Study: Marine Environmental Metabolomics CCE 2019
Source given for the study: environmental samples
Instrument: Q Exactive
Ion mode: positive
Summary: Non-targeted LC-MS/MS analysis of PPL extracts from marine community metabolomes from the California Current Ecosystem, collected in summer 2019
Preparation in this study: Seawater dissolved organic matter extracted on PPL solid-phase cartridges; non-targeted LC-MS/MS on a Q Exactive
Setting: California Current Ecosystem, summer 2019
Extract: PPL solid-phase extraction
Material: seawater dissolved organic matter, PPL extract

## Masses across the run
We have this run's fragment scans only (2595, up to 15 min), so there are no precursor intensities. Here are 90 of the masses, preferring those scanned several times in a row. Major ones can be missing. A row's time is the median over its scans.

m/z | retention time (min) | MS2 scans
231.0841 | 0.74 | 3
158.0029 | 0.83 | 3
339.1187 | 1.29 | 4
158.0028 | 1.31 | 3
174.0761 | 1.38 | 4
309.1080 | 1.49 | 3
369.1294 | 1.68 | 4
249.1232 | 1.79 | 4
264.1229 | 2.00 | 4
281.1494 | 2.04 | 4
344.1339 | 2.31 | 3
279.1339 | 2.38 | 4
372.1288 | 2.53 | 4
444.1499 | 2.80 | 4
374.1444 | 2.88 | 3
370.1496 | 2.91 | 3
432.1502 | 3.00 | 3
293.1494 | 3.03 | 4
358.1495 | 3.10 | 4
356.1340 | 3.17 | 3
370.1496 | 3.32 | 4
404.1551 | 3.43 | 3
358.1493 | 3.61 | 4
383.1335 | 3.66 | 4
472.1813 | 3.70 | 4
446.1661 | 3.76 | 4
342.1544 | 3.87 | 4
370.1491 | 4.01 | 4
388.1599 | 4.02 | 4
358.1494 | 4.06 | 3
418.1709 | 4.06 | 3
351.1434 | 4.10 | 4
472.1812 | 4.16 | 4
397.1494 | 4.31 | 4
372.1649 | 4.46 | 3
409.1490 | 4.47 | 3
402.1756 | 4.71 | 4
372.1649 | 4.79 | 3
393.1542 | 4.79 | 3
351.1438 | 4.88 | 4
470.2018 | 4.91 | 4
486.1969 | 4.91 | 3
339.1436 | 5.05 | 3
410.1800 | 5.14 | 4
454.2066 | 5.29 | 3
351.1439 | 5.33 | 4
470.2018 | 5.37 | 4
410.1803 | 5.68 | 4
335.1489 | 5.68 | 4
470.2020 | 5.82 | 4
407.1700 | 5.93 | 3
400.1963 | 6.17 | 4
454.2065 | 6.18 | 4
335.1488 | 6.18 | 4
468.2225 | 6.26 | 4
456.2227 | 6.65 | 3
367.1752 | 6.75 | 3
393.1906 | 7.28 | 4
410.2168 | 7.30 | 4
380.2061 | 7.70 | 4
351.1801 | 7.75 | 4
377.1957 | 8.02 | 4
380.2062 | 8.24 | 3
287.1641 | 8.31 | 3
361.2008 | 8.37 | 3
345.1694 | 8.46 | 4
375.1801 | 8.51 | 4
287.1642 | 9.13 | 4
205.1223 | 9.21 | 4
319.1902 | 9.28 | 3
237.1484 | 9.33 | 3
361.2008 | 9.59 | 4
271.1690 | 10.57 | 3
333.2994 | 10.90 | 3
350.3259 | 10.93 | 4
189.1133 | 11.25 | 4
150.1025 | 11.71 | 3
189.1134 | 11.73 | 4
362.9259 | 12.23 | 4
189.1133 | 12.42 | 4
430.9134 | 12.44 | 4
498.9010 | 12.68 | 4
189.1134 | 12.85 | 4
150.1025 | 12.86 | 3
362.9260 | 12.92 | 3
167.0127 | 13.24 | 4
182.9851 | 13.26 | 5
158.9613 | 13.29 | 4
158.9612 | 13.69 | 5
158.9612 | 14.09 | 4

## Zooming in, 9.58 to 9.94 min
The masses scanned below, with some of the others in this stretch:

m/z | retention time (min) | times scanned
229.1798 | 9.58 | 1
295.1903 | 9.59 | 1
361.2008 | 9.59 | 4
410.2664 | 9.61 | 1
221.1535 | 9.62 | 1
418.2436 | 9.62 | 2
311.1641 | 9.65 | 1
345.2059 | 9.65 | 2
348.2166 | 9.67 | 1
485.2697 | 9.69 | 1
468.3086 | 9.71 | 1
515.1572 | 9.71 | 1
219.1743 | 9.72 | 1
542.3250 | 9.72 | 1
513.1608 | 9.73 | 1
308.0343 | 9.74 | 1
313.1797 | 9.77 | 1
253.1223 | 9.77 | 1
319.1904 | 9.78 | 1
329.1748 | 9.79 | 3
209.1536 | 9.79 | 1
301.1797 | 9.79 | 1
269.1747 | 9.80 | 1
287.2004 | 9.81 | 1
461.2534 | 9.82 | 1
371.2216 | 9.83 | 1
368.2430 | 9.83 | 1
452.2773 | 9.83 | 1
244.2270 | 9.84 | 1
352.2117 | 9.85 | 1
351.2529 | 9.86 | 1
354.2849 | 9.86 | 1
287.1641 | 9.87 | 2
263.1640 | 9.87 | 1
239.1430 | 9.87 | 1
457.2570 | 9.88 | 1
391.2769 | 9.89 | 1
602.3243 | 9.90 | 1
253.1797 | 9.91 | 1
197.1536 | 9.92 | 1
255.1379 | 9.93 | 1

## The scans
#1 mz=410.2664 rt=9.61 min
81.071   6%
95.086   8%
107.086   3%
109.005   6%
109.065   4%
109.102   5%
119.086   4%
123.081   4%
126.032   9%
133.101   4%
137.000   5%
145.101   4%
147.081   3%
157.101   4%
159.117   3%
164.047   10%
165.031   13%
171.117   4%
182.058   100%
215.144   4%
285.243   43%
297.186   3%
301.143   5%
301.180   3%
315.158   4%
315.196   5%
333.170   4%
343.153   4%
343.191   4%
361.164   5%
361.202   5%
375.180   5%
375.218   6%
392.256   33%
Likely formula C19H40NO6P ([M+H]+, ion C19H41NO6P+).
Assigned peaks: m/z 81.071 C6H9+ | m/z 95.086 C7H11+ | m/z 109.005 C2H6O3P+ | m/z 109.102 C8H13+ | m/z 119.086 C9H11+ | m/z 123.081 C8H11O+ | m/z 126.032 C2H9NO3P+ | m/z 137.000 C3H6O4P+ | m/z 164.047 C5H11NO3P+ | m/z 165.031 C5H10O4P+ | m/z 171.117 C13H15+ | m/z 182.058 C5H13NO4P+ | m/z 285.243 C17H33O3+ (C2H8NO3P lost) | m/z 392.256 C19H39NO5P+ (H2O lost)

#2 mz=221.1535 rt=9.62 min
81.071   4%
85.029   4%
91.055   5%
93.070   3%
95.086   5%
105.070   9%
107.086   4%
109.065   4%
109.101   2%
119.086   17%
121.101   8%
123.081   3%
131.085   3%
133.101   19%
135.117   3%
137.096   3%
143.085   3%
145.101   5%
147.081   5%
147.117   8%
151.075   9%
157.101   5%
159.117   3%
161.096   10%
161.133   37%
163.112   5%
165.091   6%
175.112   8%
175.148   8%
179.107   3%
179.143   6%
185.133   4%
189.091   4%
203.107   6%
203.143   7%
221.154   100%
Level 3: related to the [M+H-H2O]+ ion of Walleminone, C=C1CC(O)C(O)C(C)C(=O)CC2C1CC2(C)C, with -CH2 (-14.0157 Da). That gives C14H21O2+. The link is tentative.
Assigned peaks: m/z 81.071 C6H9+ (C8H12O2 lost) | m/z 91.055 C7H7+ (C7H14O2 lost) | m/z 93.070 C7H9+ (C7H12O2 lost) | m/z 95.086 C7H11+ (C7H10O2 lost) | m/z 105.070 C8H9+ (C6H12O2 lost) | m/z 107.086 C8H11+ (C6H10O2 lost) | m/z 109.065 C7H9O+ (C7H12O lost) | m/z 109.101 C8H13+ (C6H8O2 lost) | m/z 119.086 C9H11+ (C5H10O2 lost) | m/z 121.101 C9H13+ (C5H8O2 lost) | m/z 123.081 C8H11O+ (C6H10O lost) | m/z 131.085 C10H11+ (C4H10O2 lost) | m/z 135.117 C10H15+ (C4H6O2 lost) | m/z 143.085 C11H11+ | m/z 147.081 C10H11O+ (C4H10O lost) | m/z 147.117 C11H15+ (C3H6O2 lost) | m/z 151.075 C9H11O2+ (C5H10 lost) | m/z 161.133 C12H17+ (C2H4O2 lost) | m/z 163.112 C11H15O+ (C3H6O lost) | m/z 165.091 C10H13O2+ (C4H8 lost) | m/z 175.112 C12H15O+ (C2H6O lost) | m/z 175.148 C13H19+ (CH2O2 lost) | m/z 179.107 C11H15O2+ (C3H6 lost) | m/z 185.133 C14H17+ (2 H2O lost) | m/z 203.143 C14H19O+ (H2O lost) | m/z 221.154 C14H21O2+ (precursor)

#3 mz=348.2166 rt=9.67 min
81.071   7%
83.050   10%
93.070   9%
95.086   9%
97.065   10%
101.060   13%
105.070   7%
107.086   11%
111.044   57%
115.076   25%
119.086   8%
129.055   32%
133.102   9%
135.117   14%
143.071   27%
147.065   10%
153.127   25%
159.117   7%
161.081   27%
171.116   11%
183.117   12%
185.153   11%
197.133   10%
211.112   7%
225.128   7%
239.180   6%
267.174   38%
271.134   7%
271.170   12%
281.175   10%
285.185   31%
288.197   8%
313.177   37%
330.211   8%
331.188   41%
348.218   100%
Likely formula C20H26O4 ([M+NH4]+, ion C20H30NO4+).
Assigned peaks: m/z 81.071 C6H9+ | m/z 83.050 C5H7O+ | m/z 93.070 C7H9+ | m/z 95.086 C7H11+ | m/z 97.065 C6H9O+ | m/z 101.060 C5H9O2+ | m/z 105.070 C8H9+ | m/z 107.086 C8H11+ | m/z 111.044 C6H7O2+ | m/z 115.076 C6H11O2+ | m/z 119.086 C9H11+ | m/z 129.055 C6H9O3+ | m/z 135.117 C10H15+ | m/z 143.071 C7H11O3+ | m/z 147.065 C6H11O4+ | m/z 153.127 C10H17O+ (C10H13NO3 lost) | m/z 161.081 C7H13O4+ (C13H17N lost) | m/z 171.116 C13H15+ (C7H15NO4 lost) | m/z 183.117 C14H15+ (C6H15NO4 lost) | m/z 185.153 C11H21O2+ (C9H9NO2 lost) | m/z 197.133 C15H17+ (C5H13NO4 lost) | m/z 239.180 C18H23+ (C2H7NO4 lost) | m/z 267.174 C19H23O+ | m/z 271.134 C17H19O3+ | m/z 271.170 C18H23O2+ (C2H7NO2 lost) | m/z 281.175 C16H25O4+ (C4H5N lost) | m/z 285.185 C19H25O2+ (CH5NO2 lost) | m/z 288.197 C18H26NO2+ (C2H4O2 lost) | m/z 348.218 C20H30NO4+ (precursor)

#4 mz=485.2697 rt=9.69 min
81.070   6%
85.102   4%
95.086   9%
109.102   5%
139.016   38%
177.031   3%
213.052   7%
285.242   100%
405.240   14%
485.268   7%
Small ions: 95.086 C7H11+, 81.070 C6H9+. No confident formula. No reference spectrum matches.

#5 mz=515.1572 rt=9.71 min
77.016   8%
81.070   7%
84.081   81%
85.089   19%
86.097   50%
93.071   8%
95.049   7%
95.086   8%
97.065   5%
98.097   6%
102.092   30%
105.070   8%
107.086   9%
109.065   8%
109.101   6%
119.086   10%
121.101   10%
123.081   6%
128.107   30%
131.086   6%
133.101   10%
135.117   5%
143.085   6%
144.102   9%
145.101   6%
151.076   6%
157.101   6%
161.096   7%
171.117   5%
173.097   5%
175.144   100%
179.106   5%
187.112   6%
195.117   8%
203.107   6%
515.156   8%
Small ions: 144.102 C7H14NO2+, 135.117 C10H15+, 131.086 C10H11+, 128.107 C7H14NO+, 123.081 C8H11O+, 121.101 C9H13+, 119.086 C9H11+, 109.101 C8H13+, 109.065 C7H9O+, 107.086 C8H11+, 105.070 C8H9+, 102.092 C5H12NO+, 98.097 C6H12N+, 95.086 C7H11+, 95.049 C6H7O+, 93.071 C7H9+, 86.097 C5H12N+, 84.081 C5H10N+, 81.070 C6H9+. Often a marker: 86.097 (leucine or isoleucine immonium), 84.081 (lysine or pipecolate immonium); isomers are possible. No confident formula. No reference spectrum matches.

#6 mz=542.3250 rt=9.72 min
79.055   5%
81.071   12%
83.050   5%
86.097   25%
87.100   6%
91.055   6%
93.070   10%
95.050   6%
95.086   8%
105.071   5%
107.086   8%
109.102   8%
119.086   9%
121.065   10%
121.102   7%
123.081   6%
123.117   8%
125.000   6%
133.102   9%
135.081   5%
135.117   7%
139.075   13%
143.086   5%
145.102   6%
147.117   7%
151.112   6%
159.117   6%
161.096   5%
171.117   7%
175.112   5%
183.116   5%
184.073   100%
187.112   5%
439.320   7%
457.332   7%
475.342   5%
Likely formula C28H48NO7P ([M+H]+, ion C28H49NO7P+). Likely class: Glycerophospholipids.
Assigned peaks: m/z 79.055 C6H7+ | m/z 81.071 C6H9+ | m/z 83.050 C5H7O+ | m/z 86.097 C5H12N+ | m/z 91.055 C7H7+ | m/z 93.070 C7H9+ | m/z 95.050 C6H7O+ | m/z 95.086 C7H11+ | m/z 105.071 C8H9+ | m/z 107.086 C8H11+ | m/z 109.102 C8H13+ | m/z 119.086 C9H11+ | m/z 121.065 C8H9O+ | m/z 121.102 C9H13+ | m/z 123.081 C8H11O+ | m/z 123.117 C9H15+ | m/z 125.000 C2H6O4P+ | m/z 135.081 C9H11O+ | m/z 135.117 C10H15+ | m/z 139.075 C8H11O2+ | m/z 143.086 C11H11+ | m/z 147.117 C11H15+ | m/z 151.112 C10H15O+ | m/z 171.117 C13H15+ | m/z 175.112 C12H15O+ | m/z 184.073 C5H15NO4P+ | m/z 187.112 C13H15O+

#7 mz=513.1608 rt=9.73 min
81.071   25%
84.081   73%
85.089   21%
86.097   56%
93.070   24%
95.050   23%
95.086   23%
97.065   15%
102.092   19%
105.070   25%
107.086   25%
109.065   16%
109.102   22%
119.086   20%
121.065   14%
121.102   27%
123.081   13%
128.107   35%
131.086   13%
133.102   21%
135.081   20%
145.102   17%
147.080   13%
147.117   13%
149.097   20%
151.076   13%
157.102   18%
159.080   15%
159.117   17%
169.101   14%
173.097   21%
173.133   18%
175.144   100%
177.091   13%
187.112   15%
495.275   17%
Small ions: 173.133 C13H17+, 169.101 C13H13+, 159.080 C11H11O+, 151.076 C9H11O2+, 149.097 C10H13O+, 147.117 C11H15+, 147.080 C10H11O+, 135.081 C9H11O+, 131.086 C10H11+, 128.107 C7H14NO+, 123.081 C8H11O+, 121.102 C9H13+, 121.065 C8H9O+, 119.086 C9H11+, 109.102 C8H13+, 109.065 C7H9O+, 107.086 C8H11+, 105.070 C8H9+, 102.092 C5H12NO+, 97.065 C6H9O+, 95.086 C7H11+, 95.050 C6H7O+, 93.070 C7H9+, 86.097 C5H12N+, 84.081 C5H10N+. Often a marker: 86.097 (leucine or isoleucine immonium), 84.081 (lysine or pipecolate immonium); isomers are possible. No confident formula. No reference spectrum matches.

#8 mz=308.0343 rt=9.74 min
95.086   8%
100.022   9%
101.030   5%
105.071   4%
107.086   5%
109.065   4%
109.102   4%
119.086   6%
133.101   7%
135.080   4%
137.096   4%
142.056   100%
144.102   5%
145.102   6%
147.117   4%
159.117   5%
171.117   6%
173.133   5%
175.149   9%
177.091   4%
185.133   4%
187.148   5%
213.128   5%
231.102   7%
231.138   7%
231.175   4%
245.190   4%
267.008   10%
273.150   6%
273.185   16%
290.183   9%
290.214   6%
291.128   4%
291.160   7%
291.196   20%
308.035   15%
Small ions: 107.086 C8H11+, 95.086 C7H11+. No confident formula. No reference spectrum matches.

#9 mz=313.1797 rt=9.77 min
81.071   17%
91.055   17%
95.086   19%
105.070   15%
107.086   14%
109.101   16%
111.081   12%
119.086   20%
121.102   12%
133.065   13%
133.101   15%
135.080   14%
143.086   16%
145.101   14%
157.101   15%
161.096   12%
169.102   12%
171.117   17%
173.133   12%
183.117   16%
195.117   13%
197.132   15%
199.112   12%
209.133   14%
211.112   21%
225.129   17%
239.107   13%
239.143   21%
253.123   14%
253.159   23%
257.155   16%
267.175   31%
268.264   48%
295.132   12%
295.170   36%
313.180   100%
Composition C20H25O3+; not identified further.
Assigned peaks: m/z 81.071 C6H9+ | m/z 91.055 C7H7+ | m/z 95.086 C7H11+ | m/z 105.070 C8H9+ | m/z 107.086 C8H11+ | m/z 109.101 C8H13+ | m/z 111.081 C7H11O+ | m/z 119.086 C9H11+ (C11H14O3 lost) | m/z 121.102 C9H13+ (C11H12O3 lost) | m/z 133.065 C9H9O+ (C11H16O2 lost) | m/z 135.080 C9H11O+ (C11H14O2 lost) | m/z 143.086 C11H11+ (C9H14O3 lost) | m/z 169.102 C13H13+ (C7H12O3 lost) | m/z 171.117 C13H15+ (C7H10O3 lost) | m/z 173.133 C13H17+ (C7H8O3 lost) | m/z 183.117 C14H15+ (C6H10O3 lost) | m/z 195.117 C15H15+ (C5H10O3 lost) | m/z 197.132 C15H17+ (C5H8O3 lost) | m/z 199.112 C14H15O+ (C6H10O2 lost) | m/z 209.133 C16H17+ (C4H8O3 lost) | m/z 211.112 C15H15O+ (C5H10O2 lost) | m/z 225.129 C16H17O+ (C4H8O2 lost) | m/z 239.107 C16H15O2+ (C4H10O lost) | m/z 239.143 C17H19O+ (C3H6O2 lost) | m/z 253.123 C17H17O2+ (C3H8O lost) | m/z 253.159 C18H21O+ (C2H4O2 lost) | m/z 257.155 C17H21O2+ (C3H4O lost) | m/z 267.175 C19H23O+ (CH2O2 lost) | m/z 295.170 C20H23O2+ (H2O lost) | m/z 313.180 C20H25O3+ (precursor)

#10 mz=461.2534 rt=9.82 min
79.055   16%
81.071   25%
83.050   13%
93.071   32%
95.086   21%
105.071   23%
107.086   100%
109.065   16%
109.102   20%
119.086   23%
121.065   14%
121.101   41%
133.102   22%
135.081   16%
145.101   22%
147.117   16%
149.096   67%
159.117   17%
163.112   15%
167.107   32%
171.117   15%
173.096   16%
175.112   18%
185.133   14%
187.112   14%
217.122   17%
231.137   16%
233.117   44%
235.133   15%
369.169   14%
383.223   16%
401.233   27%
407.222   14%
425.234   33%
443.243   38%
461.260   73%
Precursor loses 2 H2O to 425.234, C2H4O2 to 401.233. Candidate ion formulas, none certain: C26H37O7+, score 0.94. Assuming C26H37O7+: peaks explained: 443.243 C26H35O6+, 425.234 C26H33O5+, 407.222 C26H31O4+, 401.233 C24H33O5+, 383.223 C24H31O4+, 235.133 C14H19O3+, 233.117 C14H17O3+, 187.112 C13H15O+, 185.133 C14H17+, 175.112 C12H15O+, 171.117 C13H15+, 167.107 C10H15O2+, 163.112 C11H15O+, 149.096 C10H13O+, 147.117 C11H15+, 135.081 C9H11O+, 121.101 C9H13+, 121.065 C8H9O+, 119.086 C9H11+, 109.102 C8H13+, 109.065 C7H9O+, 107.086 C8H11+, 105.071 C8H9+, 95.086 C7H11+, 93.071 C7H9+, 83.050 C5H7O+, 81.071 C6H9+, 79.055 C6H7+. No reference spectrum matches. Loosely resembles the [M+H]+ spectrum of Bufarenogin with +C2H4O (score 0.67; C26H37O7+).

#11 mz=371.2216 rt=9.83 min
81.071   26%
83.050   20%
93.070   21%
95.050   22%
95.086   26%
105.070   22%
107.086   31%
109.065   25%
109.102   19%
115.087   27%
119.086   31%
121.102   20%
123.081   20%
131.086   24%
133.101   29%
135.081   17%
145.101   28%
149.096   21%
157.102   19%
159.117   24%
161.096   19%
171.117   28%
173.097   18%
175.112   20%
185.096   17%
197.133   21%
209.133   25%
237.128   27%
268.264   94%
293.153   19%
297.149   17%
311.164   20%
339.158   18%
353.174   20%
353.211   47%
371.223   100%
Composition C23H31O4+; not identified further.
Assigned peaks: m/z 81.071 C6H9+ | m/z 83.050 C5H7O+ | m/z 93.070 C7H9+ | m/z 95.050 C6H7O+ | m/z 95.086 C7H11+ | m/z 105.070 C8H9+ | m/z 107.086 C8H11+ | m/z 109.065 C7H9O+ | m/z 109.102 C8H13+ | m/z 119.086 C9H11+ | m/z 121.102 C9H13+ | m/z 123.081 C8H11O+ | m/z 131.086 C10H11+ | m/z 135.081 C9H11O+ | m/z 149.096 C10H13O+ | m/z 171.117 C13H15+ | m/z 175.112 C12H15O+ (C11H16O3 lost) | m/z 185.096 C13H13O+ (C10H18O3 lost) | m/z 197.133 C15H17+ (C8H14O4 lost) | m/z 209.133 C16H17+ (C7H14O4 lost) | m/z 237.128 C17H17O+ (C6H14O3 lost) | m/z 297.149 C19H21O3+ (C4H10O lost) | m/z 311.164 C20H23O3+ (C3H8O lost) | m/z 353.211 C23H29O3+ (H2O lost) | m/z 371.223 C23H31O4+ (precursor)

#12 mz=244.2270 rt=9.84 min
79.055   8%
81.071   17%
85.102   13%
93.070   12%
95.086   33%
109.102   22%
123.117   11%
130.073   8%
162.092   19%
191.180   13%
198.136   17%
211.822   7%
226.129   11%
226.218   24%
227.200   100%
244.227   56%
Tentatively N-lauroylethanolamine, CCCCCCCCCCCC(=O)NCCO or a related isomer (C14H29NO2, [M+H]+). Likely class: Organonitrogen compounds.
Assigned peaks: m/z 79.055 C6H7+ | m/z 81.071 C6H9+ | m/z 85.102 C6H13+ (C8H17NO2 lost) | m/z 93.070 C7H9+ | m/z 95.086 C7H11+ | m/z 109.102 C8H13+ | m/z 123.117 C9H15+ | m/z 191.180 C14H23+ (2 H2O + NH3 lost) | m/z 226.218 C14H28NO+ (H2O lost) | m/z 227.200 C14H27O2+ (NH3 lost) | m/z 244.227 C14H30NO2+ (precursor)

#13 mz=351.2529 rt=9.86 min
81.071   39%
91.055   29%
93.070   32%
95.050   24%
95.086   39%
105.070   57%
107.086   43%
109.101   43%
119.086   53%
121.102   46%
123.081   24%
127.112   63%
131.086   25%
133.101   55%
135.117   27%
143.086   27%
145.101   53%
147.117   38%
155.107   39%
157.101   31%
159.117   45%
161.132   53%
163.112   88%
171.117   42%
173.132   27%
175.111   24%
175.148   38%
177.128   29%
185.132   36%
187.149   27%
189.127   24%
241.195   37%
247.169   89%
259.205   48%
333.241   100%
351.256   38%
Likely formula C21H34O4 ([M+H]+, ion C21H35O4+).
Assigned peaks: m/z 81.071 C6H9+ | m/z 91.055 C7H7+ | m/z 93.070 C7H9+ | m/z 95.050 C6H7O+ | m/z 95.086 C7H11+ | m/z 105.070 C8H9+ | m/z 107.086 C8H11+ | m/z 109.101 C8H13+ | m/z 119.086 C9H11+ | m/z 121.102 C9H13+ | m/z 123.081 C8H11O+ | m/z 127.112 C8H15O+ | m/z 131.086 C10H11+ | m/z 135.117 C10H15+ | m/z 143.086 C11H11+ | m/z 147.117 C11H15+ | m/z 155.107 C9H15O2+ (C12H20O2 lost) | m/z 161.132 C12H17+ (C9H18O4 lost) | m/z 163.112 C11H15O+ (C10H20O3 lost) | m/z 171.117 C13H15+ | m/z 173.132 C13H17+ (C8H18O4 lost) | m/z 175.111 C12H15O+ (C9H20O3 lost) | m/z 175.148 C13H19+ (C8H16O4 lost) | m/z 177.128 C12H17O+ (C9H18O3 lost) | m/z 185.132 C14H17+ | m/z 187.149 C14H19+ (C7H16O4 lost) | m/z 189.127 C13H17O+ (C8H18O3 lost) | m/z 241.195 C18H25+ | m/z 247.169 C16H23O2+ (C5H12O2 lost) | m/z 351.256 C21H35O4+ (precursor)

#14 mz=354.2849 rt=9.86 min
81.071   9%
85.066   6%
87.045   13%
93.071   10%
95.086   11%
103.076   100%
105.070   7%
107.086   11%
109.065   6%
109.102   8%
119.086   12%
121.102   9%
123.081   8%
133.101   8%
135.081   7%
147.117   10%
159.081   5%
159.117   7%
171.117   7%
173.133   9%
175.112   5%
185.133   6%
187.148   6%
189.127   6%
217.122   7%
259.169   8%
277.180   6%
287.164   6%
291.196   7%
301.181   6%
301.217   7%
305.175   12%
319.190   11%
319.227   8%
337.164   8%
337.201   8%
Small ions: 147.117 C11H15+, 135.081 C9H11O+, 123.081 C8H11O+, 121.102 C9H13+, 119.086 C9H11+, 109.102 C8H13+, 109.065 C7H9O+, 107.086 C8H11+, 105.070 C8H9+, 103.076 C5H11O2+, 95.086 C7H11+, 93.071 C7H9+, 87.045 C4H7O2+, 85.066 C5H9O+, 81.071 C6H9+. No confident formula. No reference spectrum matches.

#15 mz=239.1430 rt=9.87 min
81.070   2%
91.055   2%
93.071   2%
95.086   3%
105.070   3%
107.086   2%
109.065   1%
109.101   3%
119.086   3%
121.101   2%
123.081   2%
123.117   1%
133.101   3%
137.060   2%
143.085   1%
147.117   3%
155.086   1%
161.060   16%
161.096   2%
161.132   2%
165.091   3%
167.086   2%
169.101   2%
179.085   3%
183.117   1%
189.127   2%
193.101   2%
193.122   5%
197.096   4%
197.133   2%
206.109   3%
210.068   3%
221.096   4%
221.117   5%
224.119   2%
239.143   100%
Ion formula probably C17H19O+. This scan alone may not settle the call.

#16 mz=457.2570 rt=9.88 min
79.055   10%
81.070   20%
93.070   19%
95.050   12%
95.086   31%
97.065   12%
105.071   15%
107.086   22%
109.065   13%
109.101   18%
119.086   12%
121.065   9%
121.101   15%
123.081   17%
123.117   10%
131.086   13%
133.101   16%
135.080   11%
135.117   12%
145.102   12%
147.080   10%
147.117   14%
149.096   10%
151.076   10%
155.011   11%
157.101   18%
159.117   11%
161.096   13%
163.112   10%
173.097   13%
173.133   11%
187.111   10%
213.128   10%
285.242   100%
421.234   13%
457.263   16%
Tentatively the lipid LPG 14:0 (C20H41O9P, [M+H]+).
Assigned peaks: m/z 79.055 C6H7+ | m/z 81.070 C6H9+ | m/z 93.070 C7H9+ | m/z 95.050 C6H7O+ | m/z 95.086 C7H11+ | m/z 97.065 C6H9O+ | m/z 105.071 C8H9+ | m/z 107.086 C8H11+ | m/z 109.065 C7H9O+ | m/z 109.101 C8H13+ | m/z 119.086 C9H11+ | m/z 121.065 C8H9O+ | m/z 121.101 C9H13+ | m/z 123.081 C8H11O+ | m/z 123.117 C9H15+ | m/z 131.086 C10H11+ | m/z 135.080 C9H11O+ | m/z 135.117 C10H15+ | m/z 147.080 C10H11O+ | m/z 147.117 C11H15+ | m/z 149.096 C10H13O+ | m/z 151.076 C9H11O2+ | m/z 155.011 C3H8O5P+ | m/z 163.112 C11H15O+ | m/z 173.133 C13H17+ | m/z 187.111 C13H15O+ | m/z 213.128 C15H17O+ | m/z 285.242 C17H33O3+ (C3H9O6P lost)

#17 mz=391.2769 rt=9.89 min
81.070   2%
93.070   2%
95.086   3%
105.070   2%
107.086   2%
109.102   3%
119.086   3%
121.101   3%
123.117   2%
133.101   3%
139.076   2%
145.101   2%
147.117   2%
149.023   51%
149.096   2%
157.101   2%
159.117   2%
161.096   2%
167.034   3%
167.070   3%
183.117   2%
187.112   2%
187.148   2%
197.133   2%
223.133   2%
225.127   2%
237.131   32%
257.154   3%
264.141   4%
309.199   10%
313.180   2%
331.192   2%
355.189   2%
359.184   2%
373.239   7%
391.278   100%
Small ions: 149.023 C8H5O3+, 121.101 C9H13+, 119.086 C9H11+, 95.086 C7H11+. Often a marker: 149.023 (phthalate); isomers are possible. No confident formula. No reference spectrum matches.

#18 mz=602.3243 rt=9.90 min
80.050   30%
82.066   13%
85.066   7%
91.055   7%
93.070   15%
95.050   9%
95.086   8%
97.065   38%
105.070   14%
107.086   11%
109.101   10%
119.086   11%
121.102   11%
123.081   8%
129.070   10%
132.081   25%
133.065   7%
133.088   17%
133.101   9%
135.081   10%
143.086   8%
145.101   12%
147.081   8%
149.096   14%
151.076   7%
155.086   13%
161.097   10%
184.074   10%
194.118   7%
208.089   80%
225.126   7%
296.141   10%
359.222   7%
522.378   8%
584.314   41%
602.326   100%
Candidate ion formulas, none certain: C33H49NO7P+, score 0.68. If right, neutral C33H48NO7P, [M+H]+. Assuming C33H49NO7P+: fragments: 584.314 C33H47NO6P+, 359.222 C22H31O4+, 225.126 C9H22O4P+, 194.118 C11H16NO2+, 184.074 C5H15NO4P+, 155.086 C12H11+, 151.076 C9H11O2+, 149.096 C10H13O+, 147.081 C10H11O+, 143.086 C11H11+, 135.081 C9H11O+, 133.065 C9H9O+, 132.081 C9H10N+, 129.070 C10H9+, 123.081 C8H11O+, 121.102 C9H13+, 119.086 C9H11+, 109.101 C8H13+, 107.086 C8H11+, 105.070 C8H9+, 97.065 C6H9O+, 95.086 C7H11+, 95.050 C6H7O+, 93.070 C7H9+, 91.055 C7H7+, 85.066 C5H9O+, 82.066 C5H8N+, 80.050 C5H6N+. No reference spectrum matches.

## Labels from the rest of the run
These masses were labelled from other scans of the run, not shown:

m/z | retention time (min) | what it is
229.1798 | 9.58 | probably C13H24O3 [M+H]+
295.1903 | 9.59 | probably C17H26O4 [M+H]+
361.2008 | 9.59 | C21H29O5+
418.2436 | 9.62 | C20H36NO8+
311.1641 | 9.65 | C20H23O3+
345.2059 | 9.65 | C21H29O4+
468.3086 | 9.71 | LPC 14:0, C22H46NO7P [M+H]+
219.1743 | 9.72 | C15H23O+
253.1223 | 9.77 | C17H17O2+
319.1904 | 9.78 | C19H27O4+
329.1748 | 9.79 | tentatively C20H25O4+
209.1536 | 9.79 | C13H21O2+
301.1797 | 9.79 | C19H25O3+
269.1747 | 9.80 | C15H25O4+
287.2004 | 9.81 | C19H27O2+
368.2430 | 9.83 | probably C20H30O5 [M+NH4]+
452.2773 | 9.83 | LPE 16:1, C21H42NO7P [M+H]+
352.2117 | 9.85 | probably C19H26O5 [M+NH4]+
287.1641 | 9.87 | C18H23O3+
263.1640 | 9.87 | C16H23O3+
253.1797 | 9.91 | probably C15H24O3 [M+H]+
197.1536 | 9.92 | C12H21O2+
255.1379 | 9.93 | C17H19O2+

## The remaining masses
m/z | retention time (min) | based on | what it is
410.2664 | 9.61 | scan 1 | probably C19H40NO6P [M+H]+
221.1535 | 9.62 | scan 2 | C14H21O2+
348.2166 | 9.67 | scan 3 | probably C20H26O4 [M+NH4]+
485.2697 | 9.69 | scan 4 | unlabelled
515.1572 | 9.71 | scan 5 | unlabelled
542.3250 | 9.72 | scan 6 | probably C28H48NO7P [M+H]+
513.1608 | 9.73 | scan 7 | unlabelled
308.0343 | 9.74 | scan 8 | unlabelled
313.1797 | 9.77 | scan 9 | C20H25O3+
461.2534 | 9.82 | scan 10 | unlabelled
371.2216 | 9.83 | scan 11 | C23H31O4+
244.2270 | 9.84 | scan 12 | tentatively N-lauroylethanolamine or an isomer, C14H29NO2 [M+H]+
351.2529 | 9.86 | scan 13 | probably C21H34O4 [M+H]+
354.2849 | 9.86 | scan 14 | unlabelled
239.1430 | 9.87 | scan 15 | tentatively C17H19O+
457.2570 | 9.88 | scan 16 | tentatively LPG 14:0, C20H41O9P [M+H]+
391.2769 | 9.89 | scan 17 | unlabelled
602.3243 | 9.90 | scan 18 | unlabelled